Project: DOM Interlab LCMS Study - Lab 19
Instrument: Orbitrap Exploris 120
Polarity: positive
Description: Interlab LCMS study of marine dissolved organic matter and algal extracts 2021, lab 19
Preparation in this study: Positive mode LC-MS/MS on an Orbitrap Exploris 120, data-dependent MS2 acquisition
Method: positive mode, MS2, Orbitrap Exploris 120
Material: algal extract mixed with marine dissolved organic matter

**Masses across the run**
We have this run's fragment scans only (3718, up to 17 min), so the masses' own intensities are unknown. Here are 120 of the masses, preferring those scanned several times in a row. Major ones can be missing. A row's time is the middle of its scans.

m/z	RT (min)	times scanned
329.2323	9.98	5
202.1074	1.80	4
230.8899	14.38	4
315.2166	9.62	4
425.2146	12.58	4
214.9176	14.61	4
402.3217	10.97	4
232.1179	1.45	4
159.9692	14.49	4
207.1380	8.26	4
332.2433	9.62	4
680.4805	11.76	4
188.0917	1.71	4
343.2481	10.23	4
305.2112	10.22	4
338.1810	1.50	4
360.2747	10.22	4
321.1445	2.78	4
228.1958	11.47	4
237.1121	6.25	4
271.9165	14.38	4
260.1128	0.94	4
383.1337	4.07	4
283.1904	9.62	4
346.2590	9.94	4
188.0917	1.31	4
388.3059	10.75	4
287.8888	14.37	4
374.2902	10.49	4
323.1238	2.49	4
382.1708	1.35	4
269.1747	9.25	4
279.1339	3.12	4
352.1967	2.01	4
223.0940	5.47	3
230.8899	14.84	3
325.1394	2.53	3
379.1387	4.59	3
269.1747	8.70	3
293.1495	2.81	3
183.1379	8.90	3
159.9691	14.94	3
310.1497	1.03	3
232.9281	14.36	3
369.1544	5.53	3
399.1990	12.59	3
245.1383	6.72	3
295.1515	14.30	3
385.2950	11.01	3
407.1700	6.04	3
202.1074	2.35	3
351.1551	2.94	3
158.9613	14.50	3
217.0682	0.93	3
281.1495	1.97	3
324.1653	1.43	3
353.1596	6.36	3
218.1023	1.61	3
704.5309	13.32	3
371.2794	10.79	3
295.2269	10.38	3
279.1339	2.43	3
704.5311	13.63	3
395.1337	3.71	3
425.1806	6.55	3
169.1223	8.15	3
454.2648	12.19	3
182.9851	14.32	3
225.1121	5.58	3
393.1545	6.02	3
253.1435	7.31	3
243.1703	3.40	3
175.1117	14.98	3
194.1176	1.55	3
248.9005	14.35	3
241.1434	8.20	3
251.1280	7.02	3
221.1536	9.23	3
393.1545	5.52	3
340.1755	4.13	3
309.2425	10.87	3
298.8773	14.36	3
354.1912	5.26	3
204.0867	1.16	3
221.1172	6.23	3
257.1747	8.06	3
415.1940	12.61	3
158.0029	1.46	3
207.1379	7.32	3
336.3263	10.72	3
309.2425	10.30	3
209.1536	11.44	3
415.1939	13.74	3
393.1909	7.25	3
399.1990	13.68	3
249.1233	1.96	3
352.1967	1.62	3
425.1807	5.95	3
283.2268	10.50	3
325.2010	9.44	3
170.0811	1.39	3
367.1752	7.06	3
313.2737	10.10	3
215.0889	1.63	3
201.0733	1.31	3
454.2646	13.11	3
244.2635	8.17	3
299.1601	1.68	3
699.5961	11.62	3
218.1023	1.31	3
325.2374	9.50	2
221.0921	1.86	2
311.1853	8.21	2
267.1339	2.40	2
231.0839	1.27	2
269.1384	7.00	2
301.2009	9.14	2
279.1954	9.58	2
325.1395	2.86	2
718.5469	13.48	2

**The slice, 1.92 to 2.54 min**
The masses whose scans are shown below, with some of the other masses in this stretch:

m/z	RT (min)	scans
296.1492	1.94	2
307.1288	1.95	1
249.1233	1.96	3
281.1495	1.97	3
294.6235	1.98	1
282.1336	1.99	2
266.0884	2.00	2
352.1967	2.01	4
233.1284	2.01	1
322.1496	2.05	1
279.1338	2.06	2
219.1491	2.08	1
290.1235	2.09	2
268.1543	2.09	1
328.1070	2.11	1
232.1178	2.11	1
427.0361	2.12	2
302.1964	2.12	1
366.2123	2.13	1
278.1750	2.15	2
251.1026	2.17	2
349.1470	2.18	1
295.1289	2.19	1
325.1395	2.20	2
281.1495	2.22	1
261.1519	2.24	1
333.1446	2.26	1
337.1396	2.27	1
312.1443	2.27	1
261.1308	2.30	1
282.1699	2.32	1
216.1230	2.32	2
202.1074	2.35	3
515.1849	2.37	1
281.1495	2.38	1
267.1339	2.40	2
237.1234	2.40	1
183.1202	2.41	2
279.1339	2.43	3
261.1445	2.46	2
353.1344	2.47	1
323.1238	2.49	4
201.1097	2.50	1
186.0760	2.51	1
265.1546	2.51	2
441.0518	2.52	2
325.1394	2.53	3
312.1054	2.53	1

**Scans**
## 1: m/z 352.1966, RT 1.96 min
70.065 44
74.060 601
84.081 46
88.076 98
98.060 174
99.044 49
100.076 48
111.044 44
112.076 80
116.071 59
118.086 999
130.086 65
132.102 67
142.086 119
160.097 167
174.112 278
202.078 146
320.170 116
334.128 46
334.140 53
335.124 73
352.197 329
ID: C15H30NO8+; most likely C15H29NO8 as [M+H]+. No structure assigned. Estimated probability 0.96.
Peak formulas, by exact mass: 70.065 C4H8N+ | 74.060 C3H8NO+ | 84.081 C5H10N+ | 88.076 C4H10NO+ | 98.060 C5H8NO+ | 99.044 C5H7O2+ | 100.076 C5H10NO+ | 111.044 C6H7O2+ | 112.076 C6H10NO+ | 116.071 C5H10NO2+ | 118.086 C5H12NO2+ | 130.086 C6H12NO2+ | 132.102 C6H14NO2+ | 142.086 C7H12NO2+ | 160.097 C7H14NO3+ | 174.112 C8H16NO3+ | 320.170 C14H26NO7+ loss of CH4O | 352.197 C15H30NO8+ (precursor)

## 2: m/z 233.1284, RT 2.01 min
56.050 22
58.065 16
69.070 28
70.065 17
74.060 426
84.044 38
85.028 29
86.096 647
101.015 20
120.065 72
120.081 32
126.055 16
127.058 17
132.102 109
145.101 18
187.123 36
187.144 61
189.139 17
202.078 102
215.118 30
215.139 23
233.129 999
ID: Tentative composition C13H17N2O2+. Estimated probability 0.79.
Peak formulas, by exact mass: 69.070 C5H9+ | 74.060 C3H8NO+ | 84.044 C4H6NO+ | 85.028 C4H5O2+ | 86.096 C5H12N+ | 120.081 C8H10N+ | 187.123 C12H15N2+ loss of CH2O2 | 215.118 C13H15N2O+ loss of H2O | 233.129 C13H17N2O2+ (precursor)

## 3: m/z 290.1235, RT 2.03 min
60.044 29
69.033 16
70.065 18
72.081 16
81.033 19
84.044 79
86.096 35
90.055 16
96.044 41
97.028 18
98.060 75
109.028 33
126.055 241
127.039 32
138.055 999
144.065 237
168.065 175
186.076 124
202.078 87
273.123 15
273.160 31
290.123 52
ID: Composition C12H20NO7+; not identified further. Estimated probability 1.00. Class: Organooxygen compounds.
Peak formulas, by exact mass: 84.044 C4H6NO+ | 96.044 C5H6NO+ | 98.060 C5H8NO+ | 126.055 C6H8NO2+ | 138.055 C7H8NO2+ | 144.065 C6H10NO3+ | 168.065 C8H10NO3+ | 186.076 C8H12NO4+ | 290.123 C12H20NO7+ (precursor)
Chance of each structure for C12H19NO7 [M+H]+: C=C(C)C(=O)OC1OC(CO)C(O)C(O)C1NC(C)=O, p=13% | CC(=O)N(C(=O)C1CC1)C1C(O)OC(CO)C(O)C1O (in silico), p=4% | C=C(C)C(=O)OCC1OC(O)C(NC(C)=O)C(O)C1O, p=3% | none of these, p=80%

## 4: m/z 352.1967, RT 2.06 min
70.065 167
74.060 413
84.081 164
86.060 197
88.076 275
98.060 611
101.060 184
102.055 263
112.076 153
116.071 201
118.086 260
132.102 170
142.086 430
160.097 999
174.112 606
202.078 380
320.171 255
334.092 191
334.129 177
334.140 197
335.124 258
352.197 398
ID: C15H30NO8+; most likely C15H29NO8 as [M+H]+. No structure assigned. Estimated probability 0.94. Class: Organooxygen compounds.
Peak formulas, by exact mass: 70.065 C4H8N+ | 74.060 C3H8NO+ | 84.081 C5H10N+ | 86.060 C4H8NO+ | 88.076 C4H10NO+ | 98.060 C5H8NO+ | 101.060 C5H9O2+ | 102.055 C4H8NO2+ | 112.076 C6H10NO+ | 116.071 C5H10NO2+ | 118.086 C5H12NO2+ | 132.102 C6H14NO2+ | 142.086 C7H12NO2+ | 160.097 C7H14NO3+ | 174.112 C8H16NO3+ | 320.171 C14H26NO7+ loss of CH4O | 352.197 C15H30NO8+ (precursor)

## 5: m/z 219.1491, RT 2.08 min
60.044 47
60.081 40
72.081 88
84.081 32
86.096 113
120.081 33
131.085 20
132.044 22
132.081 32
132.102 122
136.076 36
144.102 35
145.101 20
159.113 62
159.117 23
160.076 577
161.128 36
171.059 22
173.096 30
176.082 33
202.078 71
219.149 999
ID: C13H19N2O+; most likely C13H18N2O as [M+H]+. No structure assigned. Estimated probability 0.82. Class: Indoles and derivatives.
Peak formulas, by exact mass: 60.044 C2H6NO+ | 60.081 C3H10N+ | 72.081 C4H10N+ | 84.081 C5H10N+ | 86.096 C5H12N+ | 120.081 C8H10N+ loss of C5H9NO | 132.081 C9H10N+ loss of C4H9NO | 136.076 C8H10NO+ loss of C5H9N | 160.076 C10H10NO+ loss of C3H9N | 173.096 C12H13O+ loss of CH6N2 | 219.149 C13H19N2O+ (precursor)
Chance of each structure: Cinobufotenine, C[N+](C)(C)CCc1c[nH]c2ccc(O)cc12 as [M]+, p=14% | 3-[2-(propan-2-ylamino)ethyl]-1H-indol-5-ol, CC(C)NCCc1c[nH]c2ccc(O)cc12 as [M+H]+ (in silico), p=4% | N-despropyl ropinirole, CCCNCCc1cccc2c1CC(=O)N2 as [M+H]+, p=4% | none of these, p=78%

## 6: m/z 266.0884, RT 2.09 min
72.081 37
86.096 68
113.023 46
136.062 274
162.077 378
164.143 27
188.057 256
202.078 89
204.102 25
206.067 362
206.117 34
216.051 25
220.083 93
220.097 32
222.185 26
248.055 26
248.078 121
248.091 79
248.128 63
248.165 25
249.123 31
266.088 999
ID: C10H12N5O4+; most likely C10H11N5O4 as [M+H]+. No structure assigned. Estimated probability 0.89. Class: Carboxylic acids and derivatives.
Peak formulas, by exact mass: 113.023 C5H5O3+ | 136.062 C5H6N5+ | 162.077 C7H8N5+ | 188.057 C8H6N5O+ loss of C2H6O3 | 206.067 C8H8N5O2+ loss of C2H4O2 | 216.051 C9H6N5O2+ | 220.083 C9H10N5O2+ loss of CH2O2 | 248.078 C10H10N5O3+ loss of H2O | 266.088 C10H12N5O4+ (precursor)

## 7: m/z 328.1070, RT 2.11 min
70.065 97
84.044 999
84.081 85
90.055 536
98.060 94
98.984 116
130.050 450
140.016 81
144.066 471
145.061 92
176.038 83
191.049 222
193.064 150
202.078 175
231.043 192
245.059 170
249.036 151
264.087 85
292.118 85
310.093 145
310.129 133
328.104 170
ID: Low-mass fragments fit 145.061 C5H9N2O3+, 144.066 C6H10NO3+, 130.050 C5H8NO3+, 98.060 C5H8NO+, 90.055 C3H8NO2+, 84.081 C5H10N+, 84.044 C4H6NO+, 70.065 C4H8N+. Often a marker: 84.044 (glutamate or glutamine fragment); isomers are possible. No confident formula. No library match.

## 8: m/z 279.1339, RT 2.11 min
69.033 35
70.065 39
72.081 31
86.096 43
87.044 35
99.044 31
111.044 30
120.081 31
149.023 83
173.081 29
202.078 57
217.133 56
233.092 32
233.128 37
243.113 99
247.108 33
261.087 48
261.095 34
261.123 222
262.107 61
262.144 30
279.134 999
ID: Tentative composition C14H19N2O4+. Estimated probability 0.81.
Peak formulas, by exact mass: 69.033 C4H5O+ | 70.065 C4H8N+ | 72.081 C4H10N+ | 86.096 C5H12N+ | 87.044 C4H7O2+ | 99.044 C5H7O2+ | 111.044 C6H7O2+ | 120.081 C8H10N+ | 149.023 C8H5O3+ | 173.081 C8H13O4+ | 217.133 C13H17N2O+ loss of CH2O3 | 233.092 C12H13N2O3+ loss of C2H6O | 233.128 C13H17N2O2+ loss of CH2O2 | 243.113 C14H15N2O2+ loss of 2 H2O | 247.108 C13H15N2O3+ loss of CH4O | 261.123 C14H17N2O3+ loss of H2O | 262.107 C14H16NO4+ loss of NH3 | 279.134 C14H19N2O4+ (precursor)

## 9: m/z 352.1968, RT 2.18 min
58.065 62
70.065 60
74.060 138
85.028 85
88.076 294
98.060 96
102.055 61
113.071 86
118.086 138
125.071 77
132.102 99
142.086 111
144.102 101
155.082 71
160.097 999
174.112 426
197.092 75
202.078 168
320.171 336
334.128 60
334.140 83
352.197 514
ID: C15H30NO8+; most likely C15H29NO8 as [M+H]+. No structure assigned. Estimated probability 0.95. Class: Organooxygen compounds.
Peak formulas, by exact mass: 58.065 C3H8N+ | 70.065 C4H8N+ | 74.060 C3H8NO+ | 85.028 C4H5O2+ | 88.076 C4H10NO+ | 98.060 C5H8NO+ | 102.055 C4H8NO2+ | 118.086 C5H12NO2+ | 132.102 C6H14NO2+ | 142.086 C7H12NO2+ | 144.102 C7H14NO2+ | 160.097 C7H14NO3+ | 174.112 C8H16NO3+ | 320.171 C14H26NO7+ loss of CH4O | 352.197 C15H30NO8+ (precursor)

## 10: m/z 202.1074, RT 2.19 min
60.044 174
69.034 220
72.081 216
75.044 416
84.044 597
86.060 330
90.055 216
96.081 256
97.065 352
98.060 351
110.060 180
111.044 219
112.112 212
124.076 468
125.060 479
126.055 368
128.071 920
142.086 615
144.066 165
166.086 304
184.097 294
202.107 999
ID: Composition C9H16NO4+; not identified further. Estimated probability 1.00.
Peak formulas, by exact mass: 60.044 C2H6NO+ | 69.034 C4H5O+ | 72.081 C4H10N+ | 75.044 C3H7O2+ | 84.044 C4H6NO+ | 86.060 C4H8NO+ | 90.055 C3H8NO2+ | 96.081 C6H10N+ | 97.065 C6H9O+ | 98.060 C5H8NO+ | 110.060 C6H8NO+ loss of C3H8O3 | 111.044 C6H7O2+ loss of C3H9NO2 | 112.112 C7H14N+ loss of C2H2O4 | 124.076 C7H10NO+ loss of C2H6O3 | 125.060 C7H9O2+ loss of C2H7NO2 | 126.055 C6H8NO2+ loss of C3H8O2 | 128.071 C6H10NO2+ loss of C3H6O2 | 142.086 C7H12NO2+ loss of C2H4O2 | 144.066 C6H10NO3+ loss of C3H6O | 166.086 C9H12NO2+ loss of 2 H2O | 184.097 C9H14NO3+ loss of H2O | 202.107 C9H16NO4+ (precursor)

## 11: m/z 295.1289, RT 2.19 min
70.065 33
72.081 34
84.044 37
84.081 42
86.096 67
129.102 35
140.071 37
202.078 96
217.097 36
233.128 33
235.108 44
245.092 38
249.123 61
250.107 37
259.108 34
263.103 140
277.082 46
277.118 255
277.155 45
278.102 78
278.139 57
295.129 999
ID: C14H19N2O5+; most likely C14H18N2O5 as [M+H]+. No structure assigned. Estimated probability 0.77.
Peak formulas, by exact mass: 70.065 C4H8N+ | 72.081 C4H10N+ | 84.044 C4H6NO+ | 84.081 C5H10N+ | 86.096 C5H12N+ | 129.102 C6H13N2O+ | 140.071 C7H10NO2+ | 217.097 C12H13N2O2+ loss of C2H6O3 | 233.128 C13H17N2O2+ loss of CH2O3 | 235.108 C12H15N2O3+ loss of C2H4O2 | 245.092 C13H13N2O3+ | 249.123 C13H17N2O3+ loss of CH2O2 | 250.107 C13H16NO4+ loss of CH3NO | 259.108 C14H15N2O3+ loss of 2 H2O | 263.103 C13H15N2O4+ loss of CH4O | 277.118 C14H17N2O4+ loss of H2O | 278.102 C14H16NO5+ loss of NH3 | 295.129 C14H19N2O5+ (precursor)
Chance of each structure for C14H18N2O5 [M+H]+: NC(=O)CCC(NC(Cc1ccccc1)C(=O)O)C(=O)O, p=13% | Glutamylphenylalanine, NC(CCC(=O)NC(Cc1ccccc1)C(=O)O)C(=O)O, p=3% | none of these, p=84%

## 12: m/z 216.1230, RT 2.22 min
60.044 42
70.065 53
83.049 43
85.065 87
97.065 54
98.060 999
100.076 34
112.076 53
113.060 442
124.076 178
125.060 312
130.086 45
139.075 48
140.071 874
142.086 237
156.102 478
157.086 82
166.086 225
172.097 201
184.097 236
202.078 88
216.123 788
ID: Composition C10H18NO4+; not identified further. Estimated probability 1.00.
Peak formulas, by exact mass: 60.044 C2H6NO+ | 70.065 C4H8N+ | 83.049 C5H7O+ | 85.065 C5H9O+ | 97.065 C6H9O+ | 98.060 C5H8NO+ | 112.076 C6H10NO+ | 113.060 C6H9O2+ | 124.076 C7H10NO+ loss of C3H8O3 | 125.060 C7H9O2+ loss of C3H9NO2 | 130.086 C6H12NO2+ loss of C4H6O2 | 139.075 C8H11O2+ loss of C2H7NO2 | 140.071 C7H10NO2+ loss of C3H8O2 | 142.086 C7H12NO2+ loss of C3H6O2 | 156.102 C8H14NO2+ loss of C2H4O2 | 157.086 C8H13O3+ loss of C2H5NO | 166.086 C9H12NO2+ | 172.097 C8H14NO3+ loss of C2H4O | 184.097 C9H14NO3+ loss of CH4O | 216.123 C10H18NO4+ (precursor)

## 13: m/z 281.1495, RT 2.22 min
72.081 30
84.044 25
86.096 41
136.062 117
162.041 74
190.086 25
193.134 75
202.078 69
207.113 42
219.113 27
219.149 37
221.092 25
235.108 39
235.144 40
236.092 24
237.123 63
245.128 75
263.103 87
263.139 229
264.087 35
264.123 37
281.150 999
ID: Composition C14H21N2O4+; not identified further. Estimated probability 0.97.
Peak formulas, by exact mass: 72.081 C4H10N+ | 84.044 C4H6NO+ | 86.096 C5H12N+ | 190.086 C11H12NO2+ loss of C3H9NO2 | 193.134 C11H17N2O+ loss of C3H4O3 | 207.113 C11H15N2O2+ loss of C3H6O2 | 219.113 C12H15N2O2+ loss of C2H6O2 | 219.149 C13H19N2O+ loss of CH2O3 | 221.092 C11H13N2O3+ loss of C3H8O | 235.108 C12H15N2O3+ loss of C2H6O | 235.144 C13H19N2O2+ loss of CH2O2 | 236.092 C12H14NO4+ loss of C2H7N | 237.123 C12H17N2O3+ loss of C2H4O | 245.128 C14H17N2O2+ loss of 2 H2O | 263.139 C14H19N2O3+ loss of H2O | 264.123 C14H18NO4+ loss of NH3 | 281.150 C14H21N2O4+ (precursor)

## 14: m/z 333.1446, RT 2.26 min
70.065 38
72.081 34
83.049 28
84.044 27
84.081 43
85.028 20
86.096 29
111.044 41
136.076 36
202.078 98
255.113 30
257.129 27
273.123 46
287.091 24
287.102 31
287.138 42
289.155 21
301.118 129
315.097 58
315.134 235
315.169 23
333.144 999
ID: Tentative composition C17H21N2O5+. Estimated probability 0.83.
Peak formulas, by exact mass: 70.065 C4H8N+ | 72.081 C4H10N+ | 83.049 C5H7O+ | 84.044 C4H6NO+ | 84.081 C5H10N+ | 85.028 C4H5O2+ | 86.096 C5H12N+ | 111.044 C6H7O2+ | 136.076 C8H10NO+ | 255.113 C15H15N2O2+ loss of C2H6O3 | 257.129 C15H17N2O2+ loss of C2H4O3 | 273.123 C15H17N2O3+ loss of C2H4O2 | 287.091 C16H15O5+ loss of CH6N2 | 287.102 C15H15N2O4+ loss of C2H6O | 287.138 C16H19N2O3+ loss of CH2O2 | 289.155 C16H21N2O3+ loss of CO2 | 301.118 C16H17N2O4+ loss of CH4O | 315.134 C17H19N2O4+ loss of H2O | 333.144 C17H21N2O5+ (precursor)

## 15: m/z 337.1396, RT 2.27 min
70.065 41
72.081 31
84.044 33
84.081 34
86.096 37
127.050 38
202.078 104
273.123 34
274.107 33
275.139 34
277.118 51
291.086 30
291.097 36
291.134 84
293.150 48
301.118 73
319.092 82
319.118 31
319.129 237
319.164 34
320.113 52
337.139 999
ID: Composition C16H21N2O6+; not identified further. Estimated probability 0.99.
Peak formulas, by exact mass: 70.065 C4H8N+ | 72.081 C4H10N+ | 84.044 C4H6NO+ | 84.081 C5H10N+ | 86.096 C5H12N+ | 127.050 C5H7N2O2+ | 273.123 C15H17N2O3+ loss of CH2O2 + H2O | 274.107 C15H16NO4+ loss of CH5NO2 | 275.139 C15H19N2O3+ loss of CH2O3 | 277.118 C14H17N2O4+ loss of C2H4O2 | 291.086 C15H15O6+ loss of CH6N2 | 291.097 C14H15N2O5+ loss of C2H6O | 291.134 C15H19N2O4+ loss of CH2O2 | 293.150 C15H21N2O4+ loss of CO2 | 301.118 C16H17N2O4+ loss of 2 H2O | 319.129 C16H19N2O5+ loss of H2O | 320.113 C16H18NO6+ loss of NH3 | 337.139 C16H21N2O6+ (precursor)

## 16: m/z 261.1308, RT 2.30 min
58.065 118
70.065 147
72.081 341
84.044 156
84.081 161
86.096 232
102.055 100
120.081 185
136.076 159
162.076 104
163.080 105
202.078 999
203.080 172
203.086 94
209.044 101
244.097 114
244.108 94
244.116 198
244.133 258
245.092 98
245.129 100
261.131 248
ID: Low-mass fragments fit 136.076 C8H10NO+, 120.081 C8H10N+, 102.055 C4H8NO2+, 86.096 C5H12N+, 84.081 C5H10N+, 84.044 C4H6NO+, 72.081 C4H10N+, 70.065 C4H8N+, 58.065 C3H8N+. Often a marker: 136.076 (tyrosine immonium), 120.081 (phenylalanine immonium), 86.096 (leucine or isoleucine immonium); isomers are possible. No confident formula. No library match.

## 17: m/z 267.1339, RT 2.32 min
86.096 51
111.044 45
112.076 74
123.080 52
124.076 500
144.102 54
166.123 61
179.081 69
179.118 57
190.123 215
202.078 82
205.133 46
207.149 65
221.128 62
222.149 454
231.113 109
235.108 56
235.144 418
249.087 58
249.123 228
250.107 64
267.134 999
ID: Mass differences fit NH3 to 250.107, H2O to 249.123, 2 H2O to 231.113, CH2O2 to 221.128. Low-mass fragments fit 166.123 C10H16NO+, 144.102 C7H14NO2+, 124.076 C7H10NO+, 112.076 C6H10NO+, 111.044 C6H7O2+, 86.096 C5H12N+. No confident formula. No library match.

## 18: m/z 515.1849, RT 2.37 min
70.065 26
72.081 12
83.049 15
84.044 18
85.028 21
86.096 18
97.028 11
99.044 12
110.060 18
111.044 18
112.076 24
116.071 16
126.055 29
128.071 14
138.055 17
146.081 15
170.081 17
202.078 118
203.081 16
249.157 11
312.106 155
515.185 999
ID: C20H32N2NaO12+; most likely C20H32N2O12 as [M+Na]+. No structure assigned. Estimated probability 0.85. Class: Organooxygen compounds. Another ion of the same compound would help confirm this.
Peak formulas, by exact mass: 70.065 C4H8N+ | 72.081 C4H10N+ | 83.049 C5H7O+ | 84.044 C4H6NO+ | 85.028 C4H5O2+ | 86.096 C5H12N+ | 97.028 C5H5O2+ | 99.044 C5H7O2+ | 110.060 C6H8NO+ | 111.044 C6H7O2+ | 112.076 C6H10NO+ | 116.071 C5H10NO2+ | 126.055 C6H8NO2+ | 128.071 C6H10NO2+ | 138.055 C7H8NO2+ | 146.081 C6H12NO3+ | 170.081 C8H12NO3+ | 249.157 C12H22N2NaO2+ | 312.106 C12H19NNaO7+ | 515.185 C20H32N2NaO12+ (precursor)

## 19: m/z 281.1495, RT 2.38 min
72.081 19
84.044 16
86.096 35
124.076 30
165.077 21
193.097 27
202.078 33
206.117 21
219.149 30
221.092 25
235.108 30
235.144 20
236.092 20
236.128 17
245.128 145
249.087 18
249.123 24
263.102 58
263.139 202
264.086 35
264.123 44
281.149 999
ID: Composition C14H21N2O4+; not identified further. Estimated probability 1.00.
Peak formulas, by exact mass: 72.081 C4H10N+ | 84.044 C4H6NO+ | 86.096 C5H12N+ | 124.076 C7H10NO+ | 193.097 C10H13N2O2+ loss of C4H8O2 | 206.117 C12H16NO2+ loss of C2H5NO2 | 219.149 C13H19N2O+ loss of CH2O3 | 221.092 C11H13N2O3+ loss of C3H8O | 235.108 C12H15N2O3+ loss of C2H6O | 235.144 C13H19N2O2+ loss of CH2O2 | 236.092 C12H14NO4+ loss of C2H7N | 236.128 C13H18NO3+ loss of CH3NO | 245.128 C14H17N2O2+ loss of 2 H2O | 249.123 C13H17N2O3+ loss of CH4O | 263.139 C14H19N2O3+ loss of H2O | 264.123 C14H18NO4+ loss of NH3 | 281.149 C14H21N2O4+ (precursor)

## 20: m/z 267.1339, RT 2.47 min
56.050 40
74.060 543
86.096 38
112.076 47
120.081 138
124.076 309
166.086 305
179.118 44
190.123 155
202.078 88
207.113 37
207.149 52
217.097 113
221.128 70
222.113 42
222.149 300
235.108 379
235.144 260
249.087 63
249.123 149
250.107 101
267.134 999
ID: Composition C13H19N2O4+; not identified further. Estimated probability 1.00. Class: Carboxylic acids and derivatives.
Peak formulas, by exact mass: 56.050 C3H6N+ | 74.060 C3H8NO+ | 86.096 C5H12N+ | 112.076 C6H10NO+ | 120.081 C8H10N+ | 124.076 C7H10NO+ | 166.086 C9H12NO2+ | 179.118 C10H15N2O+ loss of C3H4O3 | 190.123 C12H16NO+ loss of CH3NO3 | 207.113 C11H15N2O2+ loss of C2H4O2 | 217.097 C12H13N2O2+ | 221.128 C12H17N2O2+ loss of CH2O2 | 222.113 C12H16NO3+ loss of CH3NO | 235.108 C12H15N2O3+ loss of CH4O | 249.123 C13H17N2O3+ loss of H2O | 250.107 C13H16NO4+ loss of NH3 | 267.134 C13H19N2O4+ (precursor)

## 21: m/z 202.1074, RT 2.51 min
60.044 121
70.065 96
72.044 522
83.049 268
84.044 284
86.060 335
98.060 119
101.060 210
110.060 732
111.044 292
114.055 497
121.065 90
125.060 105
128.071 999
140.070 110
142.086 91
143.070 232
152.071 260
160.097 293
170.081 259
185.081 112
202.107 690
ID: Composition C9H16NO4+; not identified further. Estimated probability 1.00.
Peak formulas, by exact mass: 60.044 C2H6NO+ | 70.065 C4H8N+ | 72.044 C3H6NO+ | 83.049 C5H7O+ | 84.044 C4H6NO+ | 86.060 C4H8NO+ | 98.060 C5H8NO+ | 101.060 C5H9O2+ | 110.060 C6H8NO+ loss of C3H8O3 | 111.044 C6H7O2+ loss of C3H9NO2 | 114.055 C5H8NO2+ loss of C4H8O2 | 121.065 C8H9O+ | 125.060 C7H9O2+ loss of C2H7NO2 | 128.071 C6H10NO2+ loss of C3H6O2 | 140.070 C7H10NO2+ loss of C2H6O2 | 142.086 C7H12NO2+ loss of C2H4O2 | 143.070 C7H11O3+ loss of C2H5NO | 152.071 C8H10NO2+ | 160.097 C7H14NO3+ loss of C2H2O | 170.081 C8H12NO3+ loss of CH4O | 185.081 C9H13O4+ loss of NH3 | 202.107 C9H16NO4+ (precursor)

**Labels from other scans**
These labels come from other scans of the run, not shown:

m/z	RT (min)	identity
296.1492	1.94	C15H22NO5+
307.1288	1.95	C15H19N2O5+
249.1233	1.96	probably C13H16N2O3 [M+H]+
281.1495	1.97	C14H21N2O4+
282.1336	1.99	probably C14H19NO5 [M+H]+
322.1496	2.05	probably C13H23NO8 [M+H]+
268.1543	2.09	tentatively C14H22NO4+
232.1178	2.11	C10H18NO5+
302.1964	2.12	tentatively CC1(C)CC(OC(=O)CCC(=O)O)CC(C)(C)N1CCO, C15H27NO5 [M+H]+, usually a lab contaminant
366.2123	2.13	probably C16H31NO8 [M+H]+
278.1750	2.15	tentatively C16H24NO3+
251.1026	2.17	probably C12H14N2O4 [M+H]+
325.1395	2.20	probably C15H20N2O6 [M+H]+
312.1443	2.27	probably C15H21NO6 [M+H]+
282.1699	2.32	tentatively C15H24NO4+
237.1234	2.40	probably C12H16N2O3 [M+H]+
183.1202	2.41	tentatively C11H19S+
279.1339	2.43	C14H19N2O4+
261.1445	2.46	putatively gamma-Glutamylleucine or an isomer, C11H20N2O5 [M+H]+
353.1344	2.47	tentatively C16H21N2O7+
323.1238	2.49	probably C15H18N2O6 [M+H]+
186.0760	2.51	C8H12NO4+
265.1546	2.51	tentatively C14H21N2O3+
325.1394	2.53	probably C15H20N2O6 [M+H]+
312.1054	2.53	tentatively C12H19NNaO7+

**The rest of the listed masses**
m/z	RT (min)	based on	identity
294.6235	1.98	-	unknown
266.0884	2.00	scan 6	probably C10H11N5O4 [M+H]+
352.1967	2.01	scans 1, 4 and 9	probably C15H29NO8 [M+H]+
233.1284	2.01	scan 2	tentatively C13H17N2O2+
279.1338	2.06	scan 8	tentatively C14H19N2O4+
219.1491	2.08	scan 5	probably C13H18N2O [M+H]+
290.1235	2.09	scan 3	C12H20NO7+
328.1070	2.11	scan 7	unknown
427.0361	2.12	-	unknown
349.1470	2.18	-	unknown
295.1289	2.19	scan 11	probably C14H18N2O5 [M+H]+
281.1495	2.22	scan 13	C14H21N2O4+
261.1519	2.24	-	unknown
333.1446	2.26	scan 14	tentatively C17H21N2O5+
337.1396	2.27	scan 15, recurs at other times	C16H21N2O6+ (perhaps background, or a peak's tail)
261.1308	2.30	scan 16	unknown
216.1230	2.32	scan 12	C10H18NO4+
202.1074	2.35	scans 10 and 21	C9H16NO4+
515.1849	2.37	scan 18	probably C20H32N2O12 [M+Na]+
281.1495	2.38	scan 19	C14H21N2O4+
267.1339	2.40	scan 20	C13H19N2O4+
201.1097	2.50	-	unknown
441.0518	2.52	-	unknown